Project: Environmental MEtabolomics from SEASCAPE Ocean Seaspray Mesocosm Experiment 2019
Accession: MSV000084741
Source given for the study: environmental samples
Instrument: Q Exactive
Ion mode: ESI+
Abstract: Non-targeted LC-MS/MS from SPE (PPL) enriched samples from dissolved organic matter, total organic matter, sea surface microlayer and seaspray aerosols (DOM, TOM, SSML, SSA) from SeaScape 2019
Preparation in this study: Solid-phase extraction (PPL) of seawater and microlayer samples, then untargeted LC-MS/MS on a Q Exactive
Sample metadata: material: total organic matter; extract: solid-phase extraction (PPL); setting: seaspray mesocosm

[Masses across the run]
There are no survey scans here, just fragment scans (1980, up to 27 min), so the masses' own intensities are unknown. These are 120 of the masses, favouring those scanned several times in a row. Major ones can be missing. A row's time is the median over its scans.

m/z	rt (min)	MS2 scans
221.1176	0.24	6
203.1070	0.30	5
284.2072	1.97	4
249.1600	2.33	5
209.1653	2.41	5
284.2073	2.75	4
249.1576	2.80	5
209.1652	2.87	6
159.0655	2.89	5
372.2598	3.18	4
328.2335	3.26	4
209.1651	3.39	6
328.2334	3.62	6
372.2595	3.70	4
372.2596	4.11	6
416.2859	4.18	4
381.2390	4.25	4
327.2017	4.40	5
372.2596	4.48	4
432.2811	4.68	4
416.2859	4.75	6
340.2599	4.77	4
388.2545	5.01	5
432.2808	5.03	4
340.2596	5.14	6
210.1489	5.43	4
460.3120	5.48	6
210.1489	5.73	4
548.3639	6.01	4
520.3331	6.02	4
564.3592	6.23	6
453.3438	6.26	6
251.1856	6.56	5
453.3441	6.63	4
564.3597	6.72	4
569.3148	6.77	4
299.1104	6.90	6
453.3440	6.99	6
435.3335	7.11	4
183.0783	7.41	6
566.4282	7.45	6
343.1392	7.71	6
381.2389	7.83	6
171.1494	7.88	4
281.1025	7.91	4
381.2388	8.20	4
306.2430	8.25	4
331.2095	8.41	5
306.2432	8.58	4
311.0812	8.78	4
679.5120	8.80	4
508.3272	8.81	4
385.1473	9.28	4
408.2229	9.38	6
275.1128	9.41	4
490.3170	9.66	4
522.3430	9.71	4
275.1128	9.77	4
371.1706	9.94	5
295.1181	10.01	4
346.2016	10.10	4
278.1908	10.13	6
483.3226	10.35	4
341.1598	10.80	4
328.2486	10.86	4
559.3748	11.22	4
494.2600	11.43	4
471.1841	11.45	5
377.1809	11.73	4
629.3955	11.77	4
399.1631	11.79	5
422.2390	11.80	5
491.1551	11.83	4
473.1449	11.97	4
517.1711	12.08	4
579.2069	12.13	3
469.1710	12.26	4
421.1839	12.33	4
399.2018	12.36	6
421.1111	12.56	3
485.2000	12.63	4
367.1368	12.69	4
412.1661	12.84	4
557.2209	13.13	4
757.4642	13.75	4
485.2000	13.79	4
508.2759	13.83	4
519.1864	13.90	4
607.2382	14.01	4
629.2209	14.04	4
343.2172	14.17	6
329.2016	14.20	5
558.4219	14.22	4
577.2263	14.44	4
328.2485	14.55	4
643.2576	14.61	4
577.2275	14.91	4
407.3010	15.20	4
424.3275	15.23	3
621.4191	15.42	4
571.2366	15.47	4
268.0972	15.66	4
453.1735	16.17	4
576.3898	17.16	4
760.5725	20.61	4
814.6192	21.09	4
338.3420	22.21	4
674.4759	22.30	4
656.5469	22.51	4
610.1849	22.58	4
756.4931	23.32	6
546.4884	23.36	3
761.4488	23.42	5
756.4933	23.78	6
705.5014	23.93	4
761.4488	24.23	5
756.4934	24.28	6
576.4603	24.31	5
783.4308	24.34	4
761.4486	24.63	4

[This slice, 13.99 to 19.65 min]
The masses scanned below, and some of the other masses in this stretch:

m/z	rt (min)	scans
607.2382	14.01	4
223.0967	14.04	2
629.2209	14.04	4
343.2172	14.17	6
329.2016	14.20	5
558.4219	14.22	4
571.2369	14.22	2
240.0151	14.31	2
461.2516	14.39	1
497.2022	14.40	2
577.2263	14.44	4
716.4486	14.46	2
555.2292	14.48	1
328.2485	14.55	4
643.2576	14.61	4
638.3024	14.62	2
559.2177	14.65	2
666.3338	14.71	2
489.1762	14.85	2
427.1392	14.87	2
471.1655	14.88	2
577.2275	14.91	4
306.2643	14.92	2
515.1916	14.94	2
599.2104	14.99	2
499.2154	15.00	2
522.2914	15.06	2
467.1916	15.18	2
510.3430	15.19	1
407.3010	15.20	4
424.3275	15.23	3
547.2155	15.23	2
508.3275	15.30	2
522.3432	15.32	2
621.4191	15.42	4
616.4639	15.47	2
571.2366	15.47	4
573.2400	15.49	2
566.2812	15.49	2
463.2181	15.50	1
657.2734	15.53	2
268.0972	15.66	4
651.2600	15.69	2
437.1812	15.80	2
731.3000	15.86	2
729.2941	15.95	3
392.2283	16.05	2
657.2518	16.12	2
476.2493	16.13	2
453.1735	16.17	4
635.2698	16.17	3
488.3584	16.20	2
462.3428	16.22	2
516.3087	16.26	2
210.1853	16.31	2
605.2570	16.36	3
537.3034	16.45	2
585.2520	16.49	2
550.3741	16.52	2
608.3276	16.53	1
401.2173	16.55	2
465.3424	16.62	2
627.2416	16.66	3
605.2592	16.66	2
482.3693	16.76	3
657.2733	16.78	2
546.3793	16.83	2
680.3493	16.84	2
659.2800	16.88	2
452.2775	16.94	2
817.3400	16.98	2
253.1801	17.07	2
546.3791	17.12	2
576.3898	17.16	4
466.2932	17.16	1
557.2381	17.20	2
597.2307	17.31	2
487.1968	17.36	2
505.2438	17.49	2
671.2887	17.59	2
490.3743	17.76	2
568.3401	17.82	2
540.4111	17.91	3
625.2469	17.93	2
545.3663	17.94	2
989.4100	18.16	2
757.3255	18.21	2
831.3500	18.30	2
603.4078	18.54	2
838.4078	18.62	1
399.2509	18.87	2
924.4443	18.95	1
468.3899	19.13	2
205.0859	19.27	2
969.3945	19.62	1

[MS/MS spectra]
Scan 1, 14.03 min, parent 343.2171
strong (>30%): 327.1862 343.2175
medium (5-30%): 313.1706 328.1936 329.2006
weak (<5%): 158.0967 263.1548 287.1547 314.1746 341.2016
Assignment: The ion is C24H27N2+. Estimated probability 0.99.
Peak assignments:
- m/z 158.0967 C11H12N+
- m/z 263.1548 C18H19N2+
- m/z 287.1547 C20H19N2+
- m/z 313.1706 C22H21N2+
- m/z 327.1862 C23H23N2+
- m/z 328.1936 C23H24N2+•
- m/z 329.2006 C23H25N2+
- m/z 343.2175 C24H27N2+ (precursor)

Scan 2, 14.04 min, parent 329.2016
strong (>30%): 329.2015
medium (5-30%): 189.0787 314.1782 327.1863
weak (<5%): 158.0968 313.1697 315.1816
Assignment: Tentative composition C23H25N2+. Estimated probability 0.87.
Peak assignments:
- m/z 158.0968 C11H12N+
- m/z 313.1697 C22H21N2+
- m/z 314.1782 C22H22N2+•
- m/z 329.2015 C23H25N2+ (precursor)

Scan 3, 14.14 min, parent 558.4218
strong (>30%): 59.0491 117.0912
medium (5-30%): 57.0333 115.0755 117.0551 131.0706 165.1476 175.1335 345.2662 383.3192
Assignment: C27H56O10, seen as [M+NH4]+; assigned to PPG (9), CC(O)COC(C)COC(C)COC(C)COC(C)COC(C)COC(C)COC(C)COC(C)CO. Estimated probability 0.94. Likely class: Organooxygen compounds.
Ranked candidates for C27H56O10 [M+NH4]+:
- PPG (9), CC(O)COC(C)COC(C)COC(C)COC(C)COC(C)COC(C)COC(C)COC(C)CO, p=94%
- none of these, p=6%
Peak assignments:
- m/z 57.0333 C3H5O+
- m/z 59.0491 C3H7O+
- m/z 115.0755 C6H11O2+
- m/z 117.0551 C5H9O3+
- m/z 117.0912 C6H13O2+
- m/z 131.0706 C6H11O3+
- m/z 175.1335 C9H19O3+

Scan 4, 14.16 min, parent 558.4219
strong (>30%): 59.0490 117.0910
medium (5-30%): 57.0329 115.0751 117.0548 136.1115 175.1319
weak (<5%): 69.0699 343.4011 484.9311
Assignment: C27H56O10, seen as [M+NH4]+; assigned to PPG (9), CC(O)COC(C)COC(C)COC(C)COC(C)COC(C)COC(C)COC(C)COC(C)CO. Estimated probability 0.96. Likely class: Organooxygen compounds.
Ranked candidates for C27H56O10 [M+NH4]+:
- PPG (9), CC(O)COC(C)COC(C)COC(C)COC(C)COC(C)COC(C)COC(C)COC(C)CO, p=96%
- none of these, p=4%
Peak assignments:
- m/z 57.0329 C3H5O+
- m/z 59.0490 C3H7O+
- m/z 115.0751 C6H11O2+
- m/z 117.0548 C5H9O3+
- m/z 117.0910 C6H13O2+

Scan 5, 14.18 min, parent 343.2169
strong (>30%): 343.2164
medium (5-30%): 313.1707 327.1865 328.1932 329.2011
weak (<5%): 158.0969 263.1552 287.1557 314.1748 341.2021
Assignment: The ion is C24H27N2+. Estimated probability 0.99.
Peak assignments:
- m/z 158.0969 C11H12N+
- m/z 263.1552 C18H19N2+
- m/z 313.1707 C22H21N2+
- m/z 327.1865 C23H23N2+
- m/z 328.1932 C23H24N2+•
- m/z 329.2011 C23H25N2+
- m/z 343.2164 C24H27N2+ (precursor)

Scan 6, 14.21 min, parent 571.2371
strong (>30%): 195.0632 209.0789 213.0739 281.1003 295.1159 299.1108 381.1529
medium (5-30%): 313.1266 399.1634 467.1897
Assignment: C25H40NaO13+; most likely C25H40O13 as [M+Na]+. No structure assigned. Estimated probability 0.96. Likely class: Carboxylic acids and derivatives.
Ranked candidates for C25H40O13 [M+Na]+:
- COC(=O)CC(C)OC(=O)CC(C)OC(=O)CC(C)OC(=O)CC(C)OC(=O)CC(C)OC(=O)CC(C)O (in silico), p=18%
- CCC(O)C(=O)OC(CC)C(=O)OC(CC)C(=O)OC(CC)C(=O)OC(CC)C(=O)OC(CC)C(=O)OC, p=4%
- none of these, p=78%
Peak assignments:
- m/z 195.0632 C8H12NaO4+
- m/z 209.0789 C9H14NaO4+
- m/z 213.0739 C8H14NaO5+
- m/z 281.1003 C12H18NaO6+
- m/z 295.1159 C13H20NaO6+
- m/z 299.1108 C12H20NaO7+
- m/z 313.1266 C13H22NaO7+
- m/z 381.1529 C17H26NaO8+
- m/z 399.1634 C17H28NaO9+
- m/z 467.1897 C21H32NaO10+

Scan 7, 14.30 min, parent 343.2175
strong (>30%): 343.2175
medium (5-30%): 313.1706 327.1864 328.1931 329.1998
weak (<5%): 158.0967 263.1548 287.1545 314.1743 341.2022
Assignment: The ion is C24H27N2+. Estimated probability 0.99.
Ranked candidates for C24H26N2 [M+H]+:
- CC1=CC(C)(C)Nc2ccc(Cc3ccc4nc(C)cc(C)c4c3)cc21, p=36%
- none of these, p=64%
Peak assignments:
- m/z 158.0967 C11H12N+
- m/z 263.1548 C18H19N2+
- m/z 313.1706 C22H21N2+
- m/z 327.1864 C23H23N2+
- m/z 328.1931 C23H24N2+•
- m/z 343.2175 C24H27N2+ (precursor)

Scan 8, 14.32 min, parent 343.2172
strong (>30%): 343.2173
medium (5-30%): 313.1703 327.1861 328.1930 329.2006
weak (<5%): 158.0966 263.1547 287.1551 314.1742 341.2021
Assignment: The ion is C24H27N2+. Estimated probability 0.99.
Peak assignments:
- m/z 158.0966 C11H12N+
- m/z 263.1547 C18H19N2+
- m/z 287.1551 C20H19N2+
- m/z 313.1703 C22H21N2+
- m/z 327.1861 C23H23N2+
- m/z 328.1930 C23H24N2+•
- m/z 329.2006 C23H25N2+
- m/z 343.2173 C24H27N2+ (precursor)

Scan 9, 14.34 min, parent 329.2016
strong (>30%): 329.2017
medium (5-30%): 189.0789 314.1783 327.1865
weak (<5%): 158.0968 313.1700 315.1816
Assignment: Tentative composition C23H25N2+. Estimated probability 0.87.
Peak assignments:
- m/z 158.0968 C11H12N+
- m/z 313.1700 C22H21N2+
- m/z 314.1783 C22H22N2+•
- m/z 329.2017 C23H25N2+ (precursor)

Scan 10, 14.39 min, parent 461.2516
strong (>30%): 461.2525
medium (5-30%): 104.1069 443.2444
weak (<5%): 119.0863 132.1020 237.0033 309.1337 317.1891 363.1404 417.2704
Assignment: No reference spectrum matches. Formula: undetermined. Small ions: 132.1020 C6H14NO2+, 104.1069 C5H14NO+. Often a marker: 104.1069 (choline); isomers are possible.

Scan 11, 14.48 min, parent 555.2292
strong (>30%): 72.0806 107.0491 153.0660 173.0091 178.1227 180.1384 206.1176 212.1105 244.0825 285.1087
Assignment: Tentative composition C25H39N4O6S2+. Estimated probability 0.67.
Ranked candidates for C25H38N4O6S2 [M+H]+:
- CC=C1NC(=O)C2CCSSCCC=CC(CC(=O)NC(C(C)C)C(=O)N2)OC(=O)C(C(C)C)NC1=O, p=8%
- CC=C1NC(=O)C2CSSCCC=CC(CC(=O)NC(C(C)C)C(=O)N2)OC(=O)C(C(C)CC)NC1=O (in silico), p=4%
- none of these, p=88%
Peak assignments:
- m/z 72.0806 C4H10N+
- m/z 107.0491 C7H7O+
- m/z 153.0660 C7H9N2O2+
- m/z 178.1227 C11H16NO+
- m/z 180.1384 C11H18NO+
- m/z 206.1176 C12H16NO2+
- m/z 212.1105 C11H18NOS+

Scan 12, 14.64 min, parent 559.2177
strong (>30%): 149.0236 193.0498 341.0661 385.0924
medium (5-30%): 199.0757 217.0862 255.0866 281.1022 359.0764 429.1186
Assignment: Level 4: C29H35O11+.
Peak assignments:
- m/z 149.0236 C8H5O3+
- m/z 193.0498 C10H9O4+
- m/z 199.0757 C13H11O2+
- m/z 217.0862 C13H13O3+
- m/z 255.0866 C12H15O6+
- m/z 281.1022 C14H17O6+
- m/z 341.0661 C18H13O7+
- m/z 359.0764 C18H15O8+
- m/z 385.0924 C20H17O8+
- m/z 429.1186 C22H21O9+

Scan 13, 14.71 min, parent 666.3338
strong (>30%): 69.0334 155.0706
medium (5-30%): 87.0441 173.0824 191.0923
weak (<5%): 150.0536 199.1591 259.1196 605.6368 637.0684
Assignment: C30H52NO15+; most likely C30H48O15 as [M+NH4]+. No structure assigned. Estimated probability 0.93. Likely class: Carboxylic acids and derivatives.
Ranked candidates for C30H48O15 [M+NH4]+:
- CCOC(=O)CC(C)OC(=O)CC(C)OC(=O)CC(C)OC(=O)CC(C)OC(=O)CC(C)OC(=O)CC(C)OC(=O)CC(C)O (in silico), p=17%
- none of these, p=83%
Peak assignments:
- m/z 69.0334 C4H5O+
- m/z 87.0441 C4H7O2+
- m/z 155.0706 C8H11O3+
- m/z 191.0923 C8H15O5+

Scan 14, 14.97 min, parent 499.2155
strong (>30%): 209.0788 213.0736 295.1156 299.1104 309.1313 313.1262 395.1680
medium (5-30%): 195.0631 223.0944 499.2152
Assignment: C22H36NaO11+; most likely C22H36O11 as [M+Na]+. No structure assigned. Estimated probability 0.99.
Peak assignments:
- m/z 195.0631 C8H12NaO4+
- m/z 209.0788 C9H14NaO4+
- m/z 213.0736 C8H14NaO5+
- m/z 223.0944 C10H16NaO4+
- m/z 295.1156 C13H20NaO6+
- m/z 299.1104 C12H20NaO7+
- m/z 309.1313 C14H22NaO6+
- m/z 313.1262 C13H22NaO7+
- m/z 395.1680 C18H28NaO8+
- m/z 499.2152 C22H36NaO11+ (precursor)

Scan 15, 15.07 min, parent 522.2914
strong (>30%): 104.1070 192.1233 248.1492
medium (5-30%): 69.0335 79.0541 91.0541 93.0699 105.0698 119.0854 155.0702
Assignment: Tentative composition C24H44NO11+. Estimated probability 0.76.
Peak assignments:
- m/z 69.0335 C4H5O+
- m/z 79.0541 C6H7+
- m/z 91.0541 C7H7+
- m/z 93.0699 C7H9+
- m/z 104.1070 C5H14NO+
- m/z 105.0698 C8H9+
- m/z 119.0854 C9H11+
- m/z 155.0702 C8H11O3+
- m/z 192.1233 C8H18NO4+
- m/z 248.1492 C11H22NO5+

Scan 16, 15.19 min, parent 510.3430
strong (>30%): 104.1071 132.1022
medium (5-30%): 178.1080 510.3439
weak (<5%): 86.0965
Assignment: The ion is C28H48NO7+. Estimated probability 0.91. Likely class: Fatty Acyls.
Peak assignments:
- m/z 104.1071 C5H14NO+
- m/z 132.1022 C6H14NO2+
- m/z 178.1080 C7H16NO4+
- m/z 510.3439 C28H48NO7+ (precursor)

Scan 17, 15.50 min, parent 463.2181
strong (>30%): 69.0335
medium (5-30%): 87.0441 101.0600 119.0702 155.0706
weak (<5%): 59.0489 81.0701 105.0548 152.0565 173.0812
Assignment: The ion is C21H35O11+. Estimated probability 0.99. Likely class: Carboxylic acids and derivatives.
Peak assignments:
- m/z 69.0335 C4H5O+
- m/z 87.0441 C4H7O2+
- m/z 101.0600 C5H9O2+
- m/z 105.0548 C4H9O3+
- m/z 119.0702 C5H11O3+
- m/z 155.0706 C8H11O3+

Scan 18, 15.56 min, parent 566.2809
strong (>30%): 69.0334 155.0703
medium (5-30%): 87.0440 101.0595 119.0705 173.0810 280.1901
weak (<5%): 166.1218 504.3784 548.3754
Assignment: C25H44NO13+; most likely C25H40O13 as [M+NH4]+. No structure assigned. Estimated probability 0.97. Likely class: Carboxylic acids and derivatives.
Ranked candidates for C25H40O13 [M+NH4]+:
- COC(=O)CC(C)OC(=O)CC(C)OC(=O)CC(C)OC(=O)CC(C)OC(=O)CC(C)OC(=O)CC(C)O (in silico), p=20%
- none of these, p=80%
Peak assignments:
- m/z 69.0334 C4H5O+
- m/z 87.0440 C4H7O2+
- m/z 101.0595 C5H9O2+
- m/z 119.0705 C5H11O3+
- m/z 155.0703 C8H11O3+
- m/z 166.1218 C10H16NO+
- m/z 173.0810 C8H13O4+
- m/z 280.1901 C16H26NO3+

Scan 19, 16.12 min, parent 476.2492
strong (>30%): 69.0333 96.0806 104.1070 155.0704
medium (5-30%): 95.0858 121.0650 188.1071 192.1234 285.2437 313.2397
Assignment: The ion is best explained as C22H38NO10+.
Peak assignments:
- m/z 69.0333 C4H5O+
- m/z 95.0858 C7H11+
- m/z 121.0650 C8H9O+
- m/z 155.0704 C8H11O3+
- m/z 188.1071 C12H14NO+
- m/z 192.1234 C8H18NO4+
- m/z 313.2397 C21H31NO+•

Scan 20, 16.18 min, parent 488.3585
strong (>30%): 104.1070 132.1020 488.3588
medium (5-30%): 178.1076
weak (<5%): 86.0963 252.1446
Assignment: The ion is C26H50NO7+. Estimated probability 0.91.
Peak assignments:
- m/z 104.1070 C5H14NO+
- m/z 132.1020 C6H14NO2+
- m/z 178.1076 C7H16NO4+
- m/z 488.3588 C26H50NO7+ (precursor)

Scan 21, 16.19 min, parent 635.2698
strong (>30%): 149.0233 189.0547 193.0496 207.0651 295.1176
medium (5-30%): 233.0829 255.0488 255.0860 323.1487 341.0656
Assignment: C32H43O13+; most likely C32H42O13 as [M+H]+. No structure assigned. Another ion of the same compound would help confirm this. Estimated probability 0.75.
Peak assignments:
- m/z 149.0233 C8H5O3+
- m/z 189.0547 C11H9O3+
- m/z 193.0496 C10H9O4+
- m/z 207.0651 C11H11O4+
- m/z 255.0860 C12H15O6+
- m/z 295.1176 C15H19O6+
- m/z 323.1487 C17H23O6+
- m/z 341.0656 C18H13O7+

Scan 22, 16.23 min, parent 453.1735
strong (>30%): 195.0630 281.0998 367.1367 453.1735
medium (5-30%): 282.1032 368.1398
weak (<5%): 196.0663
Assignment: [M+Na]+ of C20H30O10; best candidate, uncertain: CC1CC(=O)OC(C)CC(=O)OC(C)CC(=O)OC(C)CC(=O)OC(C)CC(=O)O1. Estimated probability 0.51. Likely class: Carboxylic acids and derivatives.
Ranked candidates for C20H30O10 [M+Na]+:
- CC1CC(=O)OC(C)CC(=O)OC(C)CC(=O)OC(C)CC(=O)OC(C)CC(=O)O1, p=51%
- CCC1OC(=O)C(CC)OC(=O)C(CC)OC(=O)C(CC)OC(=O)C(CC)OC1=O, p=4%
- none of these, p=45%
Peak assignments:
- m/z 195.0630 C8H12NaO4+
- m/z 281.0998 C12H18NaO6+
- m/z 367.1367 C16H24NaO8+
- m/z 453.1735 C20H30NaO10+ (precursor)

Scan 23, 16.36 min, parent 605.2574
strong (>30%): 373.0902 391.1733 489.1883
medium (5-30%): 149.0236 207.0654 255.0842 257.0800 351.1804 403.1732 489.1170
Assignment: Tentative composition C29H42NaO12+. Estimated probability 0.64.
Peak assignments:
- m/z 149.0236 C8H5O3+
- m/z 207.0654 C11H11O4+
- m/z 255.0842 C10H16NaO6+
- m/z 257.0800 C15H13O4+
- m/z 351.1804 C19H27O6+
- m/z 373.0902 C17H18NaO8+
- m/z 391.1733 C19H28NaO7+
- m/z 403.1732 C20H28NaO7+

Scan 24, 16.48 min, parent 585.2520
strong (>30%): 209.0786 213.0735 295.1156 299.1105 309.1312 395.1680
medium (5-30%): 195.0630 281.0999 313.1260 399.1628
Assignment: C26H42NaO13+; most likely C26H42O13 as [M+Na]+. No structure assigned. Estimated probability 0.98. Likely class: Carboxylic acids and derivatives.
Peak assignments:
- m/z 195.0630 C8H12NaO4+
- m/z 209.0786 C9H14NaO4+
- m/z 213.0735 C8H14NaO5+
- m/z 281.0999 C12H18NaO6+
- m/z 295.1156 C13H20NaO6+
- m/z 299.1105 C12H20NaO7+
- m/z 309.1312 C14H22NaO6+
- m/z 313.1260 C13H22NaO7+
- m/z 395.1680 C18H28NaO8+
- m/z 399.1628 C17H28NaO9+

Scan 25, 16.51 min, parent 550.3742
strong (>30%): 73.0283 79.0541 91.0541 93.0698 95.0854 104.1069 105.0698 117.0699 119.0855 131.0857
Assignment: Tentative composition C31H52NO7+. This scan alone may not settle the call. Estimated probability 0.75.
Peak assignments:
- m/z 73.0283 C3H5O2+
- m/z 79.0541 C6H7+
- m/z 91.0541 C7H7+
- m/z 93.0698 C7H9+
- m/z 95.0854 C7H11+
- m/z 104.1069 C5H14NO+
- m/z 105.0698 C8H9+
- m/z 117.0699 C9H9+
- m/z 119.0855 C9H11+
- m/z 131.0857 C10H11+

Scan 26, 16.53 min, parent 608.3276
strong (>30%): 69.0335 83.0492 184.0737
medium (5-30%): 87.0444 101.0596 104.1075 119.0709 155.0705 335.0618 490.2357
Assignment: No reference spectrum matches. Formula: undetermined. Small ions: 155.0705 C8H11O3+, 119.0709 C5H11O3+, 104.1075 C5H14NO+, 101.0596 C5H9O2+, 87.0444 C4H7O2+, 83.0492 C5H7O+, 69.0335 C4H5O+. Often a marker: 104.1075 (choline); isomers are possible.

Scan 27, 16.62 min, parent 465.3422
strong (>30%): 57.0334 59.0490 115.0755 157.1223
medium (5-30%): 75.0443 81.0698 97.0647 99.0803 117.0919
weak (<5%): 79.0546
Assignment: C24H49O8+; most likely C24H48O8 as [M+H]+. No structure assigned. Estimated probability 0.88. Likely class: Organooxygen compounds.
Ranked candidates:
- C=CCOCC(C)OCC(C)OCC(C)OCC(C)OCC(C)OCC(C)OCC(C)O as [M+H]+ (in silico), p=16%
- PPG (8), CC(O)COC(C)COC(C)COC(C)COC(C)COC(C)COC(C)COC(C)CO as [M+H-H2O]+, p=10%
- none of these, p=74%
Peak assignments:
- m/z 57.0334 C3H5O+
- m/z 59.0490 C3H7O+
- m/z 75.0443 C3H7O2+
- m/z 79.0546 C6H7+
- m/z 81.0698 C6H9+
- m/z 97.0647 C6H9O+
- m/z 99.0803 C6H11O+
- m/z 115.0755 C6H11O2+
- m/z 117.0919 C6H13O2+
- m/z 157.1223 C9H17O2+

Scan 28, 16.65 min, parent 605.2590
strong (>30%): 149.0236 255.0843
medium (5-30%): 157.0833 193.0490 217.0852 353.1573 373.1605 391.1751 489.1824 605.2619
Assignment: Tentative composition C31H41O12+. This scan alone may not settle the call.

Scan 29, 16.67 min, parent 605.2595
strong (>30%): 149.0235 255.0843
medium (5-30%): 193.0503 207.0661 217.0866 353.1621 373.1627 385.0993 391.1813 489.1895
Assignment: C31H41O12+; most likely C31H40O12 as [M+H]+. No structure assigned. This scan alone may not settle the call. Estimated probability 0.82.
Peak assignments:
- m/z 149.0235 C8H5O3+
- m/z 193.0503 C10H9O4+
- m/z 207.0661 C11H11O4+
- m/z 217.0866 C13H13O3+
- m/z 391.1813 C14H31O12+
- m/z 489.1895 C29H29O7+

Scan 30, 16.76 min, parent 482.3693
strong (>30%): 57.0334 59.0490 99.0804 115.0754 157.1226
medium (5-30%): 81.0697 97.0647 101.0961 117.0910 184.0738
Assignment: C24H52NO8+; most likely C24H48O8 as [M+NH4]+. No structure assigned. Estimated probability 0.89. Likely class: Organooxygen compounds.
Ranked candidates for C24H48O8 [M+NH4]+:
- C=CCOCC(C)OCC(C)OCC(C)OCC(C)OCC(C)OCC(C)OCC(C)O (in silico), p=22%
- none of these, p=78%
Peak assignments:
- m/z 57.0334 C3H5O+
- m/z 59.0490 C3H7O+
- m/z 81.0697 C6H9+
- m/z 97.0647 C6H9O+
- m/z 99.0804 C6H11O+
- m/z 101.0961 C6H13O+
- m/z 115.0754 C6H11O2+
- m/z 117.0910 C6H13O2+
- m/z 157.1226 C9H17O2+

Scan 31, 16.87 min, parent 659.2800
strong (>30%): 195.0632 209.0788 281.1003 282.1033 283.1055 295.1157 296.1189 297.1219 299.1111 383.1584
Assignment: Tentative composition C29H46NaO15+. The selected precursor is its M+2 isotope peak. Estimated probability 0.68.

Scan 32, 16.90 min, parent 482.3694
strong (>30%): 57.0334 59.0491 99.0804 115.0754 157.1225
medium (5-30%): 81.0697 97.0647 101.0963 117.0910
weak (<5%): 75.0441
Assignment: C24H52NO8+; most likely C24H48O8 as [M+NH4]+. No structure assigned. Estimated probability 0.89. Likely class: Organooxygen compounds.
Ranked candidates for C24H48O8 [M+NH4]+:
- C=CCOCC(C)OCC(C)OCC(C)OCC(C)OCC(C)OCC(C)OCC(C)O (in silico), p=22%
- none of these, p=78%
Peak assignments:
- m/z 57.0334 C3H5O+
- m/z 59.0491 C3H7O+
- m/z 81.0697 C6H9+
- m/z 97.0647 C6H9O+
- m/z 99.0804 C6H11O+
- m/z 101.0963 C6H13O+
- m/z 115.0754 C6H11O2+
- m/z 117.0910 C6H13O2+
- m/z 157.1225 C9H17O2+

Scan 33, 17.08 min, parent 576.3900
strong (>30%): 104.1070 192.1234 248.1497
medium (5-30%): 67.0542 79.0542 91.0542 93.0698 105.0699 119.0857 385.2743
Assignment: Tentative composition C33H54NO7+. Estimated probability 0.82.
Peak assignments:
- m/z 67.0542 C5H7+
- m/z 79.0542 C6H7+
- m/z 91.0542 C7H7+
- m/z 93.0698 C7H9+
- m/z 104.1070 C5H14NO+
- m/z 105.0699 C8H9+
- m/z 119.0857 C9H11+
- m/z 192.1234 C8H18NO4+
- m/z 248.1497 C11H22NO5+
- m/z 385.2743 C25H37O3+

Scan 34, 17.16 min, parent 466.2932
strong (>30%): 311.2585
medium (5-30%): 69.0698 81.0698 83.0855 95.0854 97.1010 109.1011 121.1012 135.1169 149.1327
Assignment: The ion is C22H45NO7P+. Estimated probability 0.99. Likely class: Glycerophospholipids.
Peak assignments:
- m/z 69.0698 C5H9+
- m/z 81.0698 C6H9+
- m/z 83.0855 C6H11+
- m/z 95.0854 C7H11+
- m/z 97.1010 C7H13+
- m/z 109.1011 C8H13+
- m/z 121.1012 C9H13+
- m/z 135.1169 C10H15+
- m/z 149.1327 C11H17+
- m/z 311.2585 C19H35O3+

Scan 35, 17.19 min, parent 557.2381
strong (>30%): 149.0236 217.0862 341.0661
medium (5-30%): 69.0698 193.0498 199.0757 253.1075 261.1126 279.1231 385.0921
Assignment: Tentative composition C30H37O10+. Estimated probability 0.57.
Peak assignments:
- m/z 69.0698 C5H9+
- m/z 149.0236 C8H5O3+
- m/z 193.0498 C10H9O4+
- m/z 199.0757 C13H11O2+
- m/z 217.0862 C13H13O3+
- m/z 253.1075 C13H17O5+
- m/z 261.1126 C15H17O4+
- m/z 279.1231 C15H19O5+
- m/z 341.0661 C18H13O7+
- m/z 385.0921 C20H17O8+

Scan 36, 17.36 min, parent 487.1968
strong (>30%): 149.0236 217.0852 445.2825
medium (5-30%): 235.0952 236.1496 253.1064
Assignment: The ion is C26H31O9+. This scan alone may not settle the call. Estimated probability 0.92.
Peak assignments:
- m/z 149.0236 C8H5O3+
- m/z 217.0852 C13H13O3+
- m/z 253.1064 C13H17O5+

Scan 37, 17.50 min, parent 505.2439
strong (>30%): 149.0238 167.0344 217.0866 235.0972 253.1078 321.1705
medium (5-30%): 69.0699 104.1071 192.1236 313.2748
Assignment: Tentative composition C27H37O9+. Estimated probability 0.64.
Peak assignments:
- m/z 69.0699 C5H9+
- m/z 149.0238 C8H5O3+
- m/z 167.0344 C8H7O4+
- m/z 217.0866 C13H13O3+
- m/z 235.0972 C13H15O4+
- m/z 253.1078 C13H17O5+
- m/z 321.1705 C18H25O5+

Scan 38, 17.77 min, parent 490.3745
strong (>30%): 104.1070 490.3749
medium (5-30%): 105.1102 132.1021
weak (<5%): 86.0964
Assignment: [M+H]+ of C26H51NO7; probably LDGCC 16:0, CCCCCCCCCCCCCCCC(=O)OCC(O)COC(OCC[N+](C)(C)C)C(=O)[O-] or a near isomer. Estimated probability 0.84.
Peak assignments:
- m/z 104.1070 C5H14NO+
- m/z 132.1021 C6H14NO2+
- m/z 490.3749 C26H52NO7+ (precursor)

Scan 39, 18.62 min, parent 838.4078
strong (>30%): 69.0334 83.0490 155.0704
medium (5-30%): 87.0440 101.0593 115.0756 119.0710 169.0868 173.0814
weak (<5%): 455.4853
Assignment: C38H64NO19+; most likely C38H60O19 as [M+NH4]+. No structure assigned. Estimated probability 0.72.
Ranked candidates for C38H60O19 [M+NH4]+:
- CCOC(=O)CC(C)OC(=O)CC(C)OC(=O)CC(C)OC(=O)CC(C)OC(=O)CC(C)OC(=O)CC(C)OC(=O)CC(C)OC(=O)CC(C)OC(=O)CC(C)O (in silico), p=15%
- none of these, p=85%
Peak assignments:
- m/z 69.0334 C4H5O+
- m/z 83.0490 C5H7O+
- m/z 87.0440 C4H7O2+
- m/z 101.0593 C5H9O2+
- m/z 115.0756 C6H11O2+
- m/z 119.0710 C5H11O3+
- m/z 155.0704 C8H11O3+
- m/z 169.0868 C9H13O3+
- m/z 173.0814 C8H13O4+

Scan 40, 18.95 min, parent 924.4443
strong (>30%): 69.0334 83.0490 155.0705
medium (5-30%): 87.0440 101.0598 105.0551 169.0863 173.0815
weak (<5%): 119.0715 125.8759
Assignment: Tentative composition C42H70NO21+. Estimated probability 0.68.
Peak assignments:
- m/z 69.0334 C4H5O+
- m/z 83.0490 C5H7O+
- m/z 87.0440 C4H7O2+
- m/z 101.0598 C5H9O2+
- m/z 105.0551 C4H9O3+
- m/z 155.0705 C8H11O3+
- m/z 169.0863 C9H13O3+
- m/z 173.0815 C8H13O4+

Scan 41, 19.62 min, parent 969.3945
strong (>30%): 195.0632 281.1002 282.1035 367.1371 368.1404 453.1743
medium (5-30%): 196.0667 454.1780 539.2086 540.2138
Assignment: C44H66NaO22+; most likely C44H66O22 as [M+Na]+. No structure assigned. Estimated probability 0.88.
Ranked candidates for C44H66O22 [M+Na]+:
- CC1CC(=O)OC(C)CC(=O)OC(C)CC(=O)OC(C)CC(=O)OC(C)CC(=O)OC(C)CC(=O)OC(C)CC(=O)OC(C)CC(=O)OC(C)CC(=O)OC(C)CC(=O)OC(C)CC(=O)O1 (in silico), p=20%
- none of these, p=80%
Peak assignments:
- m/z 195.0632 C8H12NaO4+
- m/z 281.1002 C12H18NaO6+
- m/z 367.1371 C16H24NaO8+
- m/z 454.1780 C29H26O5+•
- m/z 539.2086 C24H36NaO12+

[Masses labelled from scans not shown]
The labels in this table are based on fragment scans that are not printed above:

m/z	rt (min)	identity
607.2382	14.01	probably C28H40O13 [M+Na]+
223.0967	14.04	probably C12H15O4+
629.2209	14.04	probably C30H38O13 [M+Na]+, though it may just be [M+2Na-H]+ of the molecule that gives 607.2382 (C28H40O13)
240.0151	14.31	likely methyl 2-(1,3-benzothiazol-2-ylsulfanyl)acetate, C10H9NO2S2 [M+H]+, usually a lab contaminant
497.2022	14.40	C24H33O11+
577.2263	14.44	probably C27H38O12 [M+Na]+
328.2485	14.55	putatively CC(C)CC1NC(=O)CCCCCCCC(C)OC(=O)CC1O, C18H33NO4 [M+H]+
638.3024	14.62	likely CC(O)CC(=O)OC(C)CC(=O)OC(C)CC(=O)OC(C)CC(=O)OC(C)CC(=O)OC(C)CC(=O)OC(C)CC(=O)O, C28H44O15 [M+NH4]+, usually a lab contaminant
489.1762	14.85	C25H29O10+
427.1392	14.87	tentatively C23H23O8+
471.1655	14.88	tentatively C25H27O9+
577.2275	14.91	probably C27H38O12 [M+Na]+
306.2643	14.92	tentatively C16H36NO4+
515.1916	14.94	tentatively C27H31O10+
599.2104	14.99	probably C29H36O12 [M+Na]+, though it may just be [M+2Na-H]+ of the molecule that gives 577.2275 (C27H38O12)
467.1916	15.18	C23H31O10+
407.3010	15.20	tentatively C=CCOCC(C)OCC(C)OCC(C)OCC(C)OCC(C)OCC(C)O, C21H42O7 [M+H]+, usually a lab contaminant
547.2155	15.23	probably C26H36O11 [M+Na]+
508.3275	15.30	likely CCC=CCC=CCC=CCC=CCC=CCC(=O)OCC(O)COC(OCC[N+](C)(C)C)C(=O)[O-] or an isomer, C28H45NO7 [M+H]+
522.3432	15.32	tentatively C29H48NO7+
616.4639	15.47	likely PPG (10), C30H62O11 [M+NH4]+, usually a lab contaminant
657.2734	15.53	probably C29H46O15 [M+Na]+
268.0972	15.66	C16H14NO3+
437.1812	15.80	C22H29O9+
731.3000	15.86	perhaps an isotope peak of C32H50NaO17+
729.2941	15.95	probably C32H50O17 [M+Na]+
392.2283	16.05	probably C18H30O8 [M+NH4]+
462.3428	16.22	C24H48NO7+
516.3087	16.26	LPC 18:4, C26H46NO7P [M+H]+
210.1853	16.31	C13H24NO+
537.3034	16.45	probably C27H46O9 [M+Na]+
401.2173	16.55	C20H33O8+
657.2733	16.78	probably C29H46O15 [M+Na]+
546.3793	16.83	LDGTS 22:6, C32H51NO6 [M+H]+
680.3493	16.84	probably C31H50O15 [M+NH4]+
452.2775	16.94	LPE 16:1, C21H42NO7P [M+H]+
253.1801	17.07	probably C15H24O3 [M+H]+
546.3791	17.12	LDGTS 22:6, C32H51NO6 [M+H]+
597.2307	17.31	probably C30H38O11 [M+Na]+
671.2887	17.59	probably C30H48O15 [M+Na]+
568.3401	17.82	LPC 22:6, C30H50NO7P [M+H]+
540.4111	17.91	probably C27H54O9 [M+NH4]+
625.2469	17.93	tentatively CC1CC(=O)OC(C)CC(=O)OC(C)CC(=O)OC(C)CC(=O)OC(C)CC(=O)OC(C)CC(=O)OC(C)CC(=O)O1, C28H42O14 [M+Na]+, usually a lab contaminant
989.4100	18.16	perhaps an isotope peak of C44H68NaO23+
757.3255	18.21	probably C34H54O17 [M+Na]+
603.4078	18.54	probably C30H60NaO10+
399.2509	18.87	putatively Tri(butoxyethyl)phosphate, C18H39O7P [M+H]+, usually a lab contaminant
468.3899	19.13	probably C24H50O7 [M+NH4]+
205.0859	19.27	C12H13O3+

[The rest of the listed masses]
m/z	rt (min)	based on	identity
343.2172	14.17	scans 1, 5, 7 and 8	C24H27N2+
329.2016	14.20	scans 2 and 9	tentatively C23H25N2+
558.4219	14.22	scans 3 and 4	PPG (9), C27H56O10 [M+NH4]+, usually a lab contaminant
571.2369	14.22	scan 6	probably C25H40O13 [M+Na]+
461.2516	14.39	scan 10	not assigned
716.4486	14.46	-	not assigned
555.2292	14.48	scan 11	tentatively C25H39N4O6S2+
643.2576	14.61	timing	probably [M+Na]+ of the molecule that gives 638.3024 (C28H44O15), usually a lab contaminant
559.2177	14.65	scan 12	C29H35O11+
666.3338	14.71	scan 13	probably C30H48O15 [M+NH4]+
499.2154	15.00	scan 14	probably C22H36O11 [M+Na]+
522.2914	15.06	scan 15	tentatively C24H44NO11+
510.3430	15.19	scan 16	C28H48NO7+
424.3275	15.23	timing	probably [M+NH4]+ of the molecule that gives 407.3010 (tentatively C=CCOCC(C)OCC(C)OCC(C)OCC(C)OCC(C)OCC(C)O), usually a lab contaminant
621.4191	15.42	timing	probably [M+Na]+ of the molecule that gives 616.4639 (likely PPG (10)), usually a lab contaminant
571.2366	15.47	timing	probably [M+Na]+ of the molecule that gives 566.2812 (C25H40O13)
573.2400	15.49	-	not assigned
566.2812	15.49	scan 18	probably C25H40O13 [M+NH4]+
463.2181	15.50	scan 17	C21H35O11+
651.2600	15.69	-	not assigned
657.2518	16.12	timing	probably [M+Na]+ of the molecule that gives 635.2698 (C32H42O13)
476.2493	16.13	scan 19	C22H38NO10+
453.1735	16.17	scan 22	tentatively CC1CC(=O)OC(C)CC(=O)OC(C)CC(=O)OC(C)CC(=O)OC(C)CC(=O)O1, C20H30O10 [M+Na]+, usually a lab contaminant
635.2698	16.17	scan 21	probably C32H42O13 [M+H]+
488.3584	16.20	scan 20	C26H50NO7+
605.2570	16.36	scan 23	tentatively C29H42NaO12+
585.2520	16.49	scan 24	probably C26H42O13 [M+Na]+
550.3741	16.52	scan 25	tentatively C31H52NO7+
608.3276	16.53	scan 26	not assigned
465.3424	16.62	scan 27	probably C24H48O8 [M+H]+
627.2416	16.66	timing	probably [M+Na]+ of the molecule that gives 605.2592 (C31H40O12)
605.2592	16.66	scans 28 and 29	probably C31H40O12 [M+H]+
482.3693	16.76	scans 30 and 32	probably C24H48O8 [M+NH4]+
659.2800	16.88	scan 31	perhaps an isotope peak of C29H46NaO15+
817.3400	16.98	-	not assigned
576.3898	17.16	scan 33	tentatively C33H54NO7+
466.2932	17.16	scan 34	C22H45NO7P+
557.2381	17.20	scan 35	tentatively C30H37O10+
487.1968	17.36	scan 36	probably C26H31O9+
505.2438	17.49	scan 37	tentatively C27H37O9+
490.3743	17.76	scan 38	likely LDGCC 16:0 or an isomer, C26H51NO7 [M+H]+
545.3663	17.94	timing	probably [M+Na]+ of the molecule that gives 540.4111 (C27H54O9)
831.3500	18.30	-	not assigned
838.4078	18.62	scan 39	probably C38H60O19 [M+NH4]+
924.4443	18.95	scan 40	tentatively C42H70NO21+
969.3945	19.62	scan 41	probably C44H66O22 [M+Na]+

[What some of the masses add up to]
- At 14.62 min, 2 masses probably come from one molecule, likely CC(O)CC(=O)OC(C)CC(=O)OC(C)CC(=O)OC(C)CC(=O)OC(C)CC(=O)OC(C)CC(=O)OC(C)CC(=O)O (C28H44O15), usually a lab contaminant: 638.3024 [M+NH4]+ and 643.2576 [M+Na]+.
- At 15.20 min, 2 masses probably come from one molecule, tentatively C=CCOCC(C)OCC(C)OCC(C)OCC(C)OCC(C)OCC(C)O (C21H42O7), usually a lab contaminant: 407.3010 [M+H]+ and 424.3275 [M+NH4]+.
- At 15.47 min, 2 masses probably come from one molecule, likely PPG (10) (C30H62O11), usually a lab contaminant: 616.4639 [M+NH4]+ and 621.4191 [M+Na]+.
- At 15.49 min, 2 masses probably come from one molecule, C25H40O13: 566.2812 [M+NH4]+ and 571.2366 [M+Na]+.
- At 16.17 min, 2 masses probably come from one molecule, C32H42O13: 635.2698 [M+H]+ and 657.2518 [M+Na]+.
- At 16.66 min, 2 masses probably come from one molecule, C31H40O12: 605.2592 [M+H]+ and 627.2416 [M+Na]+.
- At 17.91 min, 2 masses probably come from one molecule, C27H54O9: 540.4111 [M+NH4]+ and 545.3663 [M+Na]+.